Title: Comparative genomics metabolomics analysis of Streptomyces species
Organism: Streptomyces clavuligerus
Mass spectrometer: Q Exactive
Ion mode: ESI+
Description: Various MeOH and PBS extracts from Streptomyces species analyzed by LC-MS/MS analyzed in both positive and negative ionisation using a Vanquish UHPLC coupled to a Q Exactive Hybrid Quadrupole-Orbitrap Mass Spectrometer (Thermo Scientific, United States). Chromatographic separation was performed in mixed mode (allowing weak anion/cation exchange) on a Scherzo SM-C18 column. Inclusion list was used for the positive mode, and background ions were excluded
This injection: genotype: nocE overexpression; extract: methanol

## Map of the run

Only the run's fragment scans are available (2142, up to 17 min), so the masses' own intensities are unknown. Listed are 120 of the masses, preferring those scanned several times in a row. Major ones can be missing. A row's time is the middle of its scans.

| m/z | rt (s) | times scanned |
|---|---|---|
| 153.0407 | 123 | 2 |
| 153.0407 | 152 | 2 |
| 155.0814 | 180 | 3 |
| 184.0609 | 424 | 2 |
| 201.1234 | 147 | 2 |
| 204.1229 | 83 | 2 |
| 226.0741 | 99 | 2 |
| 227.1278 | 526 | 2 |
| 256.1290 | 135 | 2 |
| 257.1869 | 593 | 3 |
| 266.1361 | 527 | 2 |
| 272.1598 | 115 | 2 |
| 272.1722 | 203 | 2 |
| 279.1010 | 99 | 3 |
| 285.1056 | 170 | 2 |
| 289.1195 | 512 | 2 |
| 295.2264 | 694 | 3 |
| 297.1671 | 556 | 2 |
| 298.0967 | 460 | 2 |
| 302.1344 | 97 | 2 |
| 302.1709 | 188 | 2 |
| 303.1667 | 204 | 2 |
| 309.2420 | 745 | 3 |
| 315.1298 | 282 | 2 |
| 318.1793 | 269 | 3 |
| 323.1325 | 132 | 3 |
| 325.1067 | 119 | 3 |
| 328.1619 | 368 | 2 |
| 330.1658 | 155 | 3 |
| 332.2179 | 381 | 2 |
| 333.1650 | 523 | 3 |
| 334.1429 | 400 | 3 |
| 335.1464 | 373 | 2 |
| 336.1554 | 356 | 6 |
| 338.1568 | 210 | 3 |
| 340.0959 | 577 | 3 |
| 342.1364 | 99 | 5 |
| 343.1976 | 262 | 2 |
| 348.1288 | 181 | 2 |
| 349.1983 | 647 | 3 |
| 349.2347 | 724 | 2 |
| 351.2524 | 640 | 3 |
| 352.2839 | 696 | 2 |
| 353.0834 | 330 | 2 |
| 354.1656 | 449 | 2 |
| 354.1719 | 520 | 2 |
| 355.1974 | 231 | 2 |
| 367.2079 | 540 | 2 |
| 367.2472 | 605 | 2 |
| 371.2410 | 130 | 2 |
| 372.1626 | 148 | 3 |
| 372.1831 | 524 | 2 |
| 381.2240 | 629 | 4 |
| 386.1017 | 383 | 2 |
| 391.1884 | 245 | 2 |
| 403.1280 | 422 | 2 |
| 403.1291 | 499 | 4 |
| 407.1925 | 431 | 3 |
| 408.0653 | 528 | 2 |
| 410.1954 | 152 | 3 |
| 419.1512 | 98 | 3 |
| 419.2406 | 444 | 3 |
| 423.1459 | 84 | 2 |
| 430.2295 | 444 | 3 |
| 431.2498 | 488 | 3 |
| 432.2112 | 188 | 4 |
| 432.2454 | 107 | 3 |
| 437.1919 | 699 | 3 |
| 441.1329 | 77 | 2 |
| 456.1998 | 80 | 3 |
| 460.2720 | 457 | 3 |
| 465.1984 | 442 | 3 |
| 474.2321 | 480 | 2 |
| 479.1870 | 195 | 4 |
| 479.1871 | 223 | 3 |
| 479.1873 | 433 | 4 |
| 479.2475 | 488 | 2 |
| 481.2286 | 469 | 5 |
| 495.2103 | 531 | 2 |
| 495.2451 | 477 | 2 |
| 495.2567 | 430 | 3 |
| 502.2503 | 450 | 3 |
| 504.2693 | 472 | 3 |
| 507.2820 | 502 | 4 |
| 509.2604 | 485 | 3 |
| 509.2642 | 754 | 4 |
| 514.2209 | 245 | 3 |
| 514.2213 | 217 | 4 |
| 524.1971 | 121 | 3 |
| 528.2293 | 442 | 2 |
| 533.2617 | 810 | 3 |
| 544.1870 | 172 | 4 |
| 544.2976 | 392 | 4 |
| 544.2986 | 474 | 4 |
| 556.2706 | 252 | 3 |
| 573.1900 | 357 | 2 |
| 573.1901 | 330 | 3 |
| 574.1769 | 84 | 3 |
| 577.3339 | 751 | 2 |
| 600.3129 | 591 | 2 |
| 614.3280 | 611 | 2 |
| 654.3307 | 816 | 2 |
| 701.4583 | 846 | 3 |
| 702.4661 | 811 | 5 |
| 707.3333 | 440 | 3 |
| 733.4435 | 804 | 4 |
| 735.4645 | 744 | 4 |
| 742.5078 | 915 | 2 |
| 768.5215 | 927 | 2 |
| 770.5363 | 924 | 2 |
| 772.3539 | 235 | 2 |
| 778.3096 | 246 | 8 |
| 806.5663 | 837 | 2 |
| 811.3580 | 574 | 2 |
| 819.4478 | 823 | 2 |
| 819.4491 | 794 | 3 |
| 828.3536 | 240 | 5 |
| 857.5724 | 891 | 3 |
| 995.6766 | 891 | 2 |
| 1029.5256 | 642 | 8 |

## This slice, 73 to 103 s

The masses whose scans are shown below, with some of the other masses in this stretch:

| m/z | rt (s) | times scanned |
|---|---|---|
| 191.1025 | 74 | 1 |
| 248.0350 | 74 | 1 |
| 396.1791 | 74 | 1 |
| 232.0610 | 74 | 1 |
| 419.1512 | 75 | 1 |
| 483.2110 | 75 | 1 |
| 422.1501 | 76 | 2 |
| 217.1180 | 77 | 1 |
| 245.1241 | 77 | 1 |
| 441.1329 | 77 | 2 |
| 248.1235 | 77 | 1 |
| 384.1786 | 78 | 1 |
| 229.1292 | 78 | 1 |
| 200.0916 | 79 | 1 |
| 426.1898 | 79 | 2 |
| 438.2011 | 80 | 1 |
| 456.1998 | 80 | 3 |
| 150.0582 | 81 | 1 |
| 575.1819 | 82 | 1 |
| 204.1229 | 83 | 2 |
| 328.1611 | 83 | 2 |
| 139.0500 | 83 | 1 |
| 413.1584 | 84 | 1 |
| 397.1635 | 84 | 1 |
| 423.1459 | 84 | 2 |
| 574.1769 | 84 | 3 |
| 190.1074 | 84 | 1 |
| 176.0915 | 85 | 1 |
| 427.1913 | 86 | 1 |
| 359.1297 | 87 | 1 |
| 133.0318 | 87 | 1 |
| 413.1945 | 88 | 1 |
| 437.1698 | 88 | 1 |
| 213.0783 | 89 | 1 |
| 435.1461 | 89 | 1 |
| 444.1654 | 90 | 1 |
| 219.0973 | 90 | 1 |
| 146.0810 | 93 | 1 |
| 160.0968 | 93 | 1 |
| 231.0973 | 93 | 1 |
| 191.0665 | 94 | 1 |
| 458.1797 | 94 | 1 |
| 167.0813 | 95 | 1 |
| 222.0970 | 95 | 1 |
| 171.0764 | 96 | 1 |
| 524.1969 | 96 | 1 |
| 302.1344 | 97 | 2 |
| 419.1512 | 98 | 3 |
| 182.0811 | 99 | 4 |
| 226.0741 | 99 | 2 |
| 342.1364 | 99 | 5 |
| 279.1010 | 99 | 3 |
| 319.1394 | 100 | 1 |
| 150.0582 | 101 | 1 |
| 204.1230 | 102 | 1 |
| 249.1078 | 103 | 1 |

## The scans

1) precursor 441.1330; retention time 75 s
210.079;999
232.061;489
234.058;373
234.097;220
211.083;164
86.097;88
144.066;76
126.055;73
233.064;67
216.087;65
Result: Best ion formula, uncertain: C14H30N2NaO8S2+. Class: Oxazinanes.
Annotated peaks: 234.097 C9H16NO6+; 216.087 C9H14NO5+; 210.079 C7H16NO4S+; 144.066 C6H10NO3+; 126.055 C6H8NO2+; 86.097 C5H12N+

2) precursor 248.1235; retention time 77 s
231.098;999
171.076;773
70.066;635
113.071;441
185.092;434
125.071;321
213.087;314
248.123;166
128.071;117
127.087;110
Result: [M+H]+ of C9H17N3O5; a weak lead is CC(NC(CCCNC(N)=O)C(=O)O)C(=O)O or something close to it. Class: Carboxylic acids and derivatives.
Annotated peaks: 248.123 C9H18N3O5+ precursor; 231.098 C9H15N2O5+ (NH3 lost); 213.087 C9H13N2O4+ (H2O + NH3 lost); 185.092 C8H13N2O3+ (CH5NO2 lost); 171.076 C7H11N2O3+ (C2H7NO2 lost); 128.071 C6H10NO2+; 127.087 C6H11N2O+; 125.071 C6H9N2O+; 113.071 C5H9N2O+; 70.066 C4H8N+

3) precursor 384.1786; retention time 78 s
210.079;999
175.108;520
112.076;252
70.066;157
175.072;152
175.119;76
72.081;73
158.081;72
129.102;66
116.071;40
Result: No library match. Formula: undetermined. Low-mass fragments fit 158.081 C7H12NO3+, 129.102 C6H13N2O+, 112.076 C6H10NO+, 72.081 C4H10N+, 70.066 C4H8N+. Often a marker: 70.066 (proline immonium); isomers are possible.

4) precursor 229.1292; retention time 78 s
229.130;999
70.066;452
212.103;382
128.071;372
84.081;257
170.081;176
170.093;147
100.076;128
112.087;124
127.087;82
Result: C9H17N4O3+; most likely C9H16N4O3 as [M+H]+. No structure assigned. Class: Carboxylic acids and derivatives.
Annotated peaks: 229.130 C9H17N4O3+ precursor; 212.103 C9H14N3O3+ (NH3 lost); 170.093 C7H12N3O2+ (C2H5NO lost); 170.081 C8H12NO3+ (CH5N3 lost); 128.071 C6H10NO2+; 127.087 C6H11N2O+; 112.087 C5H10N3+; 100.076 C5H10NO+; 84.081 C5H10N+; 70.066 C4H8N+

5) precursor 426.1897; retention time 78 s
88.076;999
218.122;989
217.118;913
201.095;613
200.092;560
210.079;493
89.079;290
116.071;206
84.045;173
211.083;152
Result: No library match. Formula: undetermined. Low-mass fragments fit 116.071 C5H10NO2+, 88.076 C4H10NO+, 84.045 C4H6NO+. Often a marker: 84.045 (glutamate or glutamine fragment); isomers are possible.

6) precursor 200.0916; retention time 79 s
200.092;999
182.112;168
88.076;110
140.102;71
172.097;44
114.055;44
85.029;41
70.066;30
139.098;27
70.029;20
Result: C9H14NO4+; most likely C9H13NO4 as [M+H]+. No structure assigned.
Annotated peaks: 200.092 C9H14NO4+ precursor; 172.097 C8H14NO3+ (CO lost); 114.055 C5H8NO2+ (C4H6O2 lost); 88.076 C4H10NO+; 85.029 C4H5O2+; 70.066 C4H8N+; 70.029 C3H4NO+

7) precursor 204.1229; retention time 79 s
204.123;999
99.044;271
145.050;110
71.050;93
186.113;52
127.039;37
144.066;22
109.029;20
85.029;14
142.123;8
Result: The ion is C9H18NO4+.
Annotated peaks: 204.123 C9H18NO4+ precursor; 186.113 C9H16NO3+ (H2O lost); 145.050 C6H9O4+ (C3H9N lost); 144.066 C6H10NO3+ (C3H8O lost); 127.039 C6H7O3+; 109.029 C6H5O2+; 99.044 C5H7O2+; 85.029 C4H5O2+; 71.050 C4H7O+

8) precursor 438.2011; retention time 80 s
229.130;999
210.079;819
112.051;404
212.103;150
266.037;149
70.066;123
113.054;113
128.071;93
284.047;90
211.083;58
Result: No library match. Candidate ion formulas, none certain: C16H32N5O7S+, score 0.09. Low-mass fragments fit 128.071 C6H10NO2+, 112.051 C4H6N3O+, 70.066 C4H8N+.

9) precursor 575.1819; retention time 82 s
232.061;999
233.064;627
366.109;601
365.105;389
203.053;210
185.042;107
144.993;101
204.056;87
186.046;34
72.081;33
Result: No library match. Candidate ion formulas, none certain: C29H32N2NaO7S+, score 0.42.

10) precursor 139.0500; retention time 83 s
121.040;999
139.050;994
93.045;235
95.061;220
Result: [M+H]+ of C6H6N2O2, probably Urocanic acid, O=C(O)C=Cc1cnc[nH]1. Class: Azoles.
Annotated peaks: 139.050 C6H7N2O2+ precursor; 121.040 C6H5N2O+ (H2O lost); 95.061 C5H7N2+ (CO2 lost); 93.045 C5H5N2+ (CH2O2 lost)
Structure candidates for C6H6N2O2 [M+H]+, most likely first: Urocanic acid, O=C(O)C=Cc1cnc[nH]1, p=81%; none of these, p=19%

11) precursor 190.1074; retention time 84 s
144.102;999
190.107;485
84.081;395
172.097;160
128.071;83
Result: The ion is C8H16NO4+. Class: Carboxylic acids and derivatives.
Annotated peaks: 190.107 C8H16NO4+ precursor; 172.097 C8H14NO3+ (H2O lost); 144.102 C7H14NO2+ (CH2O2 lost); 128.071 C6H10NO2+ (C2H6O2 lost); 84.081 C5H10N+

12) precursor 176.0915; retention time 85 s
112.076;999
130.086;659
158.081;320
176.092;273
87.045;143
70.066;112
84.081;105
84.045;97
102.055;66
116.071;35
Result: [M+H]+ of C7H13NO4; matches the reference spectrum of N(CC)C(CCC(=O)O)C(=O)O. The isomer CC(NCCCC(=O)O)C(=O)O fits about as well.
Annotated peaks: 176.092 C7H14NO4+ precursor; 158.081 C7H12NO3+ (H2O lost); 130.086 C6H12NO2+ (CH2O2 lost); 112.076 C6H10NO+ (CH2O2 + H2O lost); 84.081 C5H10N+ (C2H4O4 lost); 84.045 C4H6NO+ (C3H8O3 lost)

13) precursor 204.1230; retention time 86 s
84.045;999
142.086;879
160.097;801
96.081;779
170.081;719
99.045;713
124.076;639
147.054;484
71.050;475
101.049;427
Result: The ion is C9H18NO4+. Class: Carboxylic acids and derivatives.
Annotated peaks: 170.081 C8H12NO3+; 160.097 C7H14NO3+ (C2H4O lost); 142.086 C7H12NO2+ (C2H6O2 lost); 124.076 C7H10NO+; 99.045 C5H7O2+; 96.081 C6H10N+; 84.045 C4H6NO+; 71.050 C4H7O+

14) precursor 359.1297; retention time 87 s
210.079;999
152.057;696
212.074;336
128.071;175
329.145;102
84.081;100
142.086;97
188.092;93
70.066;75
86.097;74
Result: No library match. Candidate ion formulas, none certain: C12H27N2O6S2+, score 0.10. Low-mass fragments fit 142.086 C7H12NO2+, 128.071 C6H10NO2+, 86.097 C5H12N+, 84.081 C5H10N+, 70.066 C4H8N+.

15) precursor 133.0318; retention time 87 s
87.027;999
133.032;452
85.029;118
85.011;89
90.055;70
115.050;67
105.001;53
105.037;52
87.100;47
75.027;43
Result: C5H9O2S+; most likely C5H8O2S as [M+H]+. No structure assigned.
Annotated peaks: 133.032 C5H9O2S+ precursor; 105.037 C4H9OS+ (CO lost); 105.001 C3H5O2S+ (C2H4 lost); 87.027 C4H7S+ (CH2O2 lost); 85.029 C4H5O2+ (CH4S lost); 85.011 C4H5S+ (CH4O2 lost); 75.027 C3H7S+ (C2H2O2 lost)
Structure candidates for C5H8O2S [M+H]+, most likely first: 3-methylsulfanyloxolan-2-one, CSC1CCOC1=O, p=49%; C=CCOC(=O)SC (in silico), p=4%; none of these, p=47%

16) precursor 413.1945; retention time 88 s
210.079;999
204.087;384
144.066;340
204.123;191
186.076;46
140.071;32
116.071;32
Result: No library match. Candidate ion formulas, none certain: C16H33N2O8S+, score 0.09. Low-mass fragments fit 144.066 C6H10NO3+.

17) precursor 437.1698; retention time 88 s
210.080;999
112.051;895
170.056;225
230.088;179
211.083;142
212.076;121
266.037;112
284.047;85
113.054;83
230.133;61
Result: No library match. Candidate ion formulas, none certain: C16H29N4O8S+, score 0.15. Low-mass fragments fit 170.056 C6H8N3O3+, 112.051 C4H6N3O+.

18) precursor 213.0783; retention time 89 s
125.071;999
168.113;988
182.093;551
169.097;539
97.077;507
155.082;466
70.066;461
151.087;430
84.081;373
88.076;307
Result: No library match. Formula: undetermined. Low-mass fragments fit 151.087 C8H11N2O+, 125.071 C6H9N2O+, 97.077 C5H9N2+, 84.081 C5H10N+. Often a marker: 84.081 (lysine or pipecolate immonium); isomers are possible.

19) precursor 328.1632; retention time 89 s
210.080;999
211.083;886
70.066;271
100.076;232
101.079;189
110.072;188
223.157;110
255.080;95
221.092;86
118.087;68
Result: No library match. Formula: undetermined. Low-mass fragments fit 118.087 C5H12NO2+, 110.072 C5H8N3+, 100.076 C5H10NO+. Often a marker: 110.072 (histidine immonium); isomers are possible.

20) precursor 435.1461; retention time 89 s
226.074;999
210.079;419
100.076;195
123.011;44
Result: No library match. Candidate ion formulas, none certain: C23H20FN4O4+, score 0.20. Low-mass fragments fit 100.076 C5H10NO+.

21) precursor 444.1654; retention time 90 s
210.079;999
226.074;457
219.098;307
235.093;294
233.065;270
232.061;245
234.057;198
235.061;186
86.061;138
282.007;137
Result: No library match. Formula: undetermined. Low-mass fragments fit 86.061 C4H8NO+.

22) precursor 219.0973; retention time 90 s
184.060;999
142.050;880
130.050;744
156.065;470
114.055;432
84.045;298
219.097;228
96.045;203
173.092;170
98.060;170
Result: C8H15N2O5+; most likely C8H14N2O5 as [M+H]+. No structure assigned. Class: Carboxylic acids and derivatives.
Annotated peaks: 219.097 C8H15N2O5+ precursor; 184.060 C8H10NO4+ (H2O + NH3 lost); 173.092 C7H13N2O3+ (CH2O2 lost); 156.065 C7H10NO3+ (CH5NO2 lost); 142.050 C6H8NO3+ (C2H7NO2 lost); 130.050 C5H8NO3+ (C3H7NO2 lost); 114.055 C5H8NO2+; 98.060 C5H8NO+; 96.045 C5H6NO+; 84.045 C4H6NO+

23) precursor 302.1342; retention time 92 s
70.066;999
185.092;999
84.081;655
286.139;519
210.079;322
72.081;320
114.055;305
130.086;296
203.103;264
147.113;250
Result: C12H20N3O6+; most likely C12H19N3O6 as [M+H]+. No structure assigned.
Annotated peaks: 203.103 C8H15N2O4+ (C4H5NO2 lost); 185.092 C8H13N2O3+; 147.113 C6H15N2O2+; 130.086 C6H12NO2+; 114.055 C5H8NO2+; 84.081 C5H10N+; 72.081 C4H10N+; 70.066 C4H8N+

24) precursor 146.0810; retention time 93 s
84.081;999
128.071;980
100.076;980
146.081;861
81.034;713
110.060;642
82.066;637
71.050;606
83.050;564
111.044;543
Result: C6H12NO3+; most likely C6H11NO3 as [M+H]+. No structure assigned.
Annotated peaks: 146.081 C6H12NO3+ precursor; 128.071 C6H10NO2+ (H2O lost); 111.044 C6H7O2+ (H2O + NH3 lost); 110.060 C6H8NO+ (2 H2O lost); 100.076 C5H10NO+ (CH2O2 lost); 84.081 C5H10N+ (CH2O3 lost); 83.050 C5H7O+ (CH5NO2 lost); 82.066 C5H8N+ (CH2O2 + H2O lost); 81.034 C5H5O+; 71.050 C4H7O+ (C2H5NO2 lost)

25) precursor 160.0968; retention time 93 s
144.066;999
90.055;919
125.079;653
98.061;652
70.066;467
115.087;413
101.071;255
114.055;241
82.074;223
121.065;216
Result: C7H14NO3+; most likely C7H13NO3 as [M+H]+. No structure assigned.
Annotated peaks: 144.066 C6H10NO3+ (CH4 lost); 114.055 C5H8NO2+ (C2H6O lost); 98.061 C5H8NO+ (C2H6O2 lost); 90.055 C3H8NO2+ (C4H6O lost); 70.066 C4H8N+ (C3H6O3 lost)

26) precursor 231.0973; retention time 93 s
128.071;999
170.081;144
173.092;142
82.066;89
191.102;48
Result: The ion is C9H15N2O5+. Class: Carboxylic acids and derivatives.
Annotated peaks: 173.092 C7H13N2O3+ (C2H2O2 lost); 170.081 C8H12NO3+ (CH3NO2 lost); 128.071 C6H10NO2+; 82.066 C5H8N+

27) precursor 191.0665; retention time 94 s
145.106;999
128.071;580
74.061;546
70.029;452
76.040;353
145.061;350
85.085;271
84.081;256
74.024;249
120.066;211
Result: C6H11N2O5+; most likely C6H10N2O5 as [M+H]+. No structure assigned.
Annotated peaks: 145.061 C5H9N2O3+ (CH2O2 lost); 120.066 C4H10NO3+ (C2HNO2 lost); 84.081 C5H10N+; 76.040 C2H6NO2+; 74.061 C3H8NO+; 74.024 C2H4NO2+; 70.029 C3H4NO+

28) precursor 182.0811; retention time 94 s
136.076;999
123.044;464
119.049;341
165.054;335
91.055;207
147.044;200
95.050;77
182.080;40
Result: The ion is C9H12NO3+. Class: Carboxylic acids and derivatives.
Annotated peaks: 182.080 C9H12NO3+ precursor; 165.054 C9H9O3+ (NH3 lost); 147.044 C9H7O2+ (H2O + NH3 lost); 136.076 C8H10NO+ (CH2O2 lost); 123.044 C7H7O2+ (C2H5NO lost); 119.049 C8H7O+ (CH5NO2 lost); 95.050 C6H7O+ (C3H5NO2 lost); 91.055 C7H7+ (C2H5NO3 lost)

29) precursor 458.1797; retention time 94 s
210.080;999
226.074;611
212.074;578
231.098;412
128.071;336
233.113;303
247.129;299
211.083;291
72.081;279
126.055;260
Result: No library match. Formula: undetermined. Low-mass fragments fit 128.071 C6H10NO2+, 126.055 C6H8NO2+, 72.081 C4H10N+.

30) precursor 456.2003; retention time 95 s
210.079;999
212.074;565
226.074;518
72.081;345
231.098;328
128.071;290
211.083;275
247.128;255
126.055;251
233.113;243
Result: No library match. Formula: undetermined. Low-mass fragments fit 128.071 C6H10NO2+, 126.055 C6H8NO2+, 72.081 C4H10N+.

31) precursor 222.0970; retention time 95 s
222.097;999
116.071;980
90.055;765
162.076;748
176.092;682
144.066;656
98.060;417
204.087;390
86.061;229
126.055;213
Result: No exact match. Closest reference: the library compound, O=C(O)CC(NCC(O)C(O)CO)C(=O)O ([M+H]+ 238.0921), shifted by -15.9949 (-O). That gives C8H15NO6 ([M+H]+). The scaffold is a hypothesis.
Annotated peaks: 222.097 C8H16NO6+ precursor; 204.087 C8H14NO5+ (H2O lost); 176.092 C7H14NO4+ (CH2O2 lost); 162.076 C6H12NO4+ (C2H4O2 lost); 144.066 C6H10NO3+ (C2H6O3 lost); 126.055 C6H8NO2+; 116.071 C5H10NO2+; 98.060 C5H8NO+; 86.061 C4H8NO+

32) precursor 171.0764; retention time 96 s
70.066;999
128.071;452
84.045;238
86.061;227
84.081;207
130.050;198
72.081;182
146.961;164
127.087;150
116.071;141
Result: The ion is C7H11N2O3+.
Annotated peaks: 130.050 C5H8NO3+ (C2H3N lost); 128.071 C6H10NO2+ (HNCO lost); 127.087 C6H11N2O+ (CO2 lost); 116.071 C5H10NO2+ (C2HNO lost); 86.061 C4H8NO+ (C3H3NO2 lost); 84.081 C5H10N+ (C2HNO3 lost); 84.045 C4H6NO+ (C3H5NO2 lost); 72.081 C4H10N+ (C3HNO3 lost); 70.066 C4H8N+

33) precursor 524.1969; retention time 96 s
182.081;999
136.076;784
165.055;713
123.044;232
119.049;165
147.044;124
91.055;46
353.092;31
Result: Level 4: C21H34NO14+.
Annotated peaks: 182.081 C9H12NO3+; 165.055 C9H9O3+; 147.044 C9H7O2+; 123.044 C7H7O2+; 119.049 C8H7O+; 91.055 C7H7+

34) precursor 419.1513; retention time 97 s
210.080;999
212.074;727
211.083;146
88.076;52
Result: The ion is C14H31N2O8S2+. Class: Oxazinanes.
Annotated peaks: 212.074 C10H14NO2S+; 210.080 C7H16NO4S+; 88.076 C4H10NO+

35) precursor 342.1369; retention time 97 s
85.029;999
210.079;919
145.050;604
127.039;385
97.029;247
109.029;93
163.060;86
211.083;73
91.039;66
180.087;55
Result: The ion is best explained as C16H24NO5S+.
Annotated peaks: 210.079 C7H16NO4S+; 180.087 C6H14NO5+; 163.060 C6H11O5+; 145.050 C6H9O4+; 127.039 C6H7O3+; 109.029 C6H5O2+; 97.029 C5H5O2+; 91.039 C3H7O3+; 85.029 C4H5O2+

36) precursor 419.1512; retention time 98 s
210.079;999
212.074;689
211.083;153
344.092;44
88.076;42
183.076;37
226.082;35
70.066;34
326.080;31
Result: The ion is C14H31N2O8S2+. Class: Oxazinanes.
Annotated peaks: 212.074 C10H14NO2S+; 210.079 C7H16NO4S+; 88.076 C4H10NO+

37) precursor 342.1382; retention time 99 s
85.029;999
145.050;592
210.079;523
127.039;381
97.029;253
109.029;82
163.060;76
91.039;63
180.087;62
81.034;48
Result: C12H24NO10+; most likely C12H20O10 as [M+NH4]+. No structure assigned.
Annotated peaks: 180.087 C6H14NO5+; 163.060 C6H11O5+; 145.050 C6H9O4+; 127.039 C6H7O3+; 109.029 C6H5O2+; 97.029 C5H5O2+; 91.039 C3H7O3+; 85.029 C4H5O2+; 81.034 C5H5O+
Structure candidates for C12H20O10 [M+NH4]+, most likely first: OCC1OC(OC2(CO)OC3COC2C3O)C(O)C(O)C1O, p=5%; OCC1OC(OC2C3COC(O3)C(O)C2O)C(O)C(O)C1O, p=5%; OCC1OC2OC3C(OC(CO)C(O)C3O)OC2C(O)C1O, p=4%; none of these, p=86%

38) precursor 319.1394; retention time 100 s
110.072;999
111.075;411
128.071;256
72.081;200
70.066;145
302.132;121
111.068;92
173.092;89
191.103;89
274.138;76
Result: [M+H]+ of C15H18N4O4; a weak lead is histidyltyrosine, NC(Cc1cnc[nH]1)C(=O)NC(Cc1ccc(O)cc1)C(=O)O or something close to it. Class: Carboxylic acids and derivatives.
Annotated peaks: 191.103 C7H15N2O4+; 173.092 C7H13N2O3+; 128.071 C6H10NO2+; 110.072 C5H8N3+; 72.081 C4H10N+; 70.066 C4H8N+

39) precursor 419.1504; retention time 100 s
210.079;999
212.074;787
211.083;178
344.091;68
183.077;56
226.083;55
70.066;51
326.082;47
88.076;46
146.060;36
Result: The ion is C14H31N2O8S2+. Class: Oxazinanes.
Annotated peaks: 212.074 C10H14NO2S+; 210.079 C7H16NO4S+; 183.077 C8H11N2O3+; 88.076 C4H10NO+; 70.066 C4H8N+

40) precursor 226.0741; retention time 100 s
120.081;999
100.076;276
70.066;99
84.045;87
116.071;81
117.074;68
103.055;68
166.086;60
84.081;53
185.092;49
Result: The ion is C7H16NO5S+. A better scan would help confirm this. Some main peaks are unassigned, so the spectrum may be mixed.

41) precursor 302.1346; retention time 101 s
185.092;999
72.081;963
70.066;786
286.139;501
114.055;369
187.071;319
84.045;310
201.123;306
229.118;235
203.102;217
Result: C12H20N3O6+; most likely C12H19N3O6 as [M+H]+. No structure assigned.
Annotated peaks: 229.118 C10H17N2O4+ (C2H3NO2 lost); 203.102 C8H15N2O4+ (C4H5NO2 lost); 201.123 C9H17N2O3+; 187.071 C7H11N2O4+; 185.092 C8H13N2O3+; 114.055 C5H8NO2+; 84.045 C4H6NO+; 72.081 C4H10N+; 70.066 C4H8N+

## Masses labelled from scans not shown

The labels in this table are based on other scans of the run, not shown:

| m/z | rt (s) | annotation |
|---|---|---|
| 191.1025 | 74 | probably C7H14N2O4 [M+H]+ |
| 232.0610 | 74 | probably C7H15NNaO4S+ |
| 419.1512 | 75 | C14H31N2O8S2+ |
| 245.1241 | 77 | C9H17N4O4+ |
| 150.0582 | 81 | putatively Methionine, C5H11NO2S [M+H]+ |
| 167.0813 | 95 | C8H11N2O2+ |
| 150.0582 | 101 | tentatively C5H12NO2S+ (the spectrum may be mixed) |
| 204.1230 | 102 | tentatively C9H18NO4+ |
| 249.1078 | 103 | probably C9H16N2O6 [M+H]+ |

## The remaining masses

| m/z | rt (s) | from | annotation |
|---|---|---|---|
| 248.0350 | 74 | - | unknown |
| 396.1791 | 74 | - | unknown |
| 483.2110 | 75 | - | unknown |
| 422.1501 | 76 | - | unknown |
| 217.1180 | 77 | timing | probably [M+NH4]+ of the molecule that gives 200.0916 (C9H13NO4) |
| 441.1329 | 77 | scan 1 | tentatively C14H30N2NaO8S2+ |
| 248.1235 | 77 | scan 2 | tentatively CC(NC(CCCNC(N)=O)C(=O)O)C(=O)O or an isomer, C9H17N3O5 [M+H]+ |
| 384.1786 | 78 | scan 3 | unknown |
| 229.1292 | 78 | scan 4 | probably C9H16N4O3 [M+H]+ |
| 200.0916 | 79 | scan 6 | probably C9H13NO4 [M+H]+ |
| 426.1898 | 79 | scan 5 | unknown |
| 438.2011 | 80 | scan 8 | unknown |
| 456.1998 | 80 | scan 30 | unknown |
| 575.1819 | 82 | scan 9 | unknown |
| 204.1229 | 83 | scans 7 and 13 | C9H18NO4+ |
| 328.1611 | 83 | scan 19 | unknown |
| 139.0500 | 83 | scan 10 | likely Urocanic acid, C6H6N2O2 [M+H]+ |
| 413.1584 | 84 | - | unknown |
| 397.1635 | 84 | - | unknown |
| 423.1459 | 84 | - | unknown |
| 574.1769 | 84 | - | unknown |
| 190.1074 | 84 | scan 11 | C8H16NO4+ |
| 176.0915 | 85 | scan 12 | putatively CCNC(CCC(=O)O)C(=O)O or an isomer, C7H13NO4 [M+H]+ |
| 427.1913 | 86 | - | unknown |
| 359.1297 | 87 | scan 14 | unknown |
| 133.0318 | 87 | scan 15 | probably C5H8O2S [M+H]+ |
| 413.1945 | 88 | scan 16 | unknown |
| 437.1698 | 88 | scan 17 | unknown |
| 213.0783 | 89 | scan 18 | unknown |
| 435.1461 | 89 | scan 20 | unknown |
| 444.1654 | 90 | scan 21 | unknown |
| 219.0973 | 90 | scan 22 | probably C8H14N2O5 [M+H]+ |
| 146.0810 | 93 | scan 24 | probably C6H11NO3 [M+H]+ |
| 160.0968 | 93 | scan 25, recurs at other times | probably C7H13NO3 [M+H]+ (perhaps background, or a peak's tail) |
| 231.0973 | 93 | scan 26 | C9H15N2O5+ |
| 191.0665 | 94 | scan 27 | probably C6H10N2O5 [M+H]+ |
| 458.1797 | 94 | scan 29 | unknown |
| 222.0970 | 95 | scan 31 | probably C8H15NO6 [M+H]+ |
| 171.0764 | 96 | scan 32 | C7H11N2O3+ |
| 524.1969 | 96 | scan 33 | C21H34NO14+ |
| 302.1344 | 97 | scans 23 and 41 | probably C12H19N3O6 [M+H]+ |
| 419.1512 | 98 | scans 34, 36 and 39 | C14H31N2O8S2+ |
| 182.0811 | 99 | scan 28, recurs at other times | C9H12NO3+ (perhaps background, or a peak's tail) |
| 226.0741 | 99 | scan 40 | probably C7H16NO5S+ (the spectrum may be mixed) |
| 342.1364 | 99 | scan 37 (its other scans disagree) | probably C12H20O10 [M+NH4]+ |
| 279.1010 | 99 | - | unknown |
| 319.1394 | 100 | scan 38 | tentatively histidyltyrosine or an isomer, C15H18N4O4 [M+H]+ |

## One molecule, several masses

- At 79 s, 2 masses probably come from one molecule, C9H13NO4: 200.0916 [M+H]+ and 217.1180 [M+NH4]+.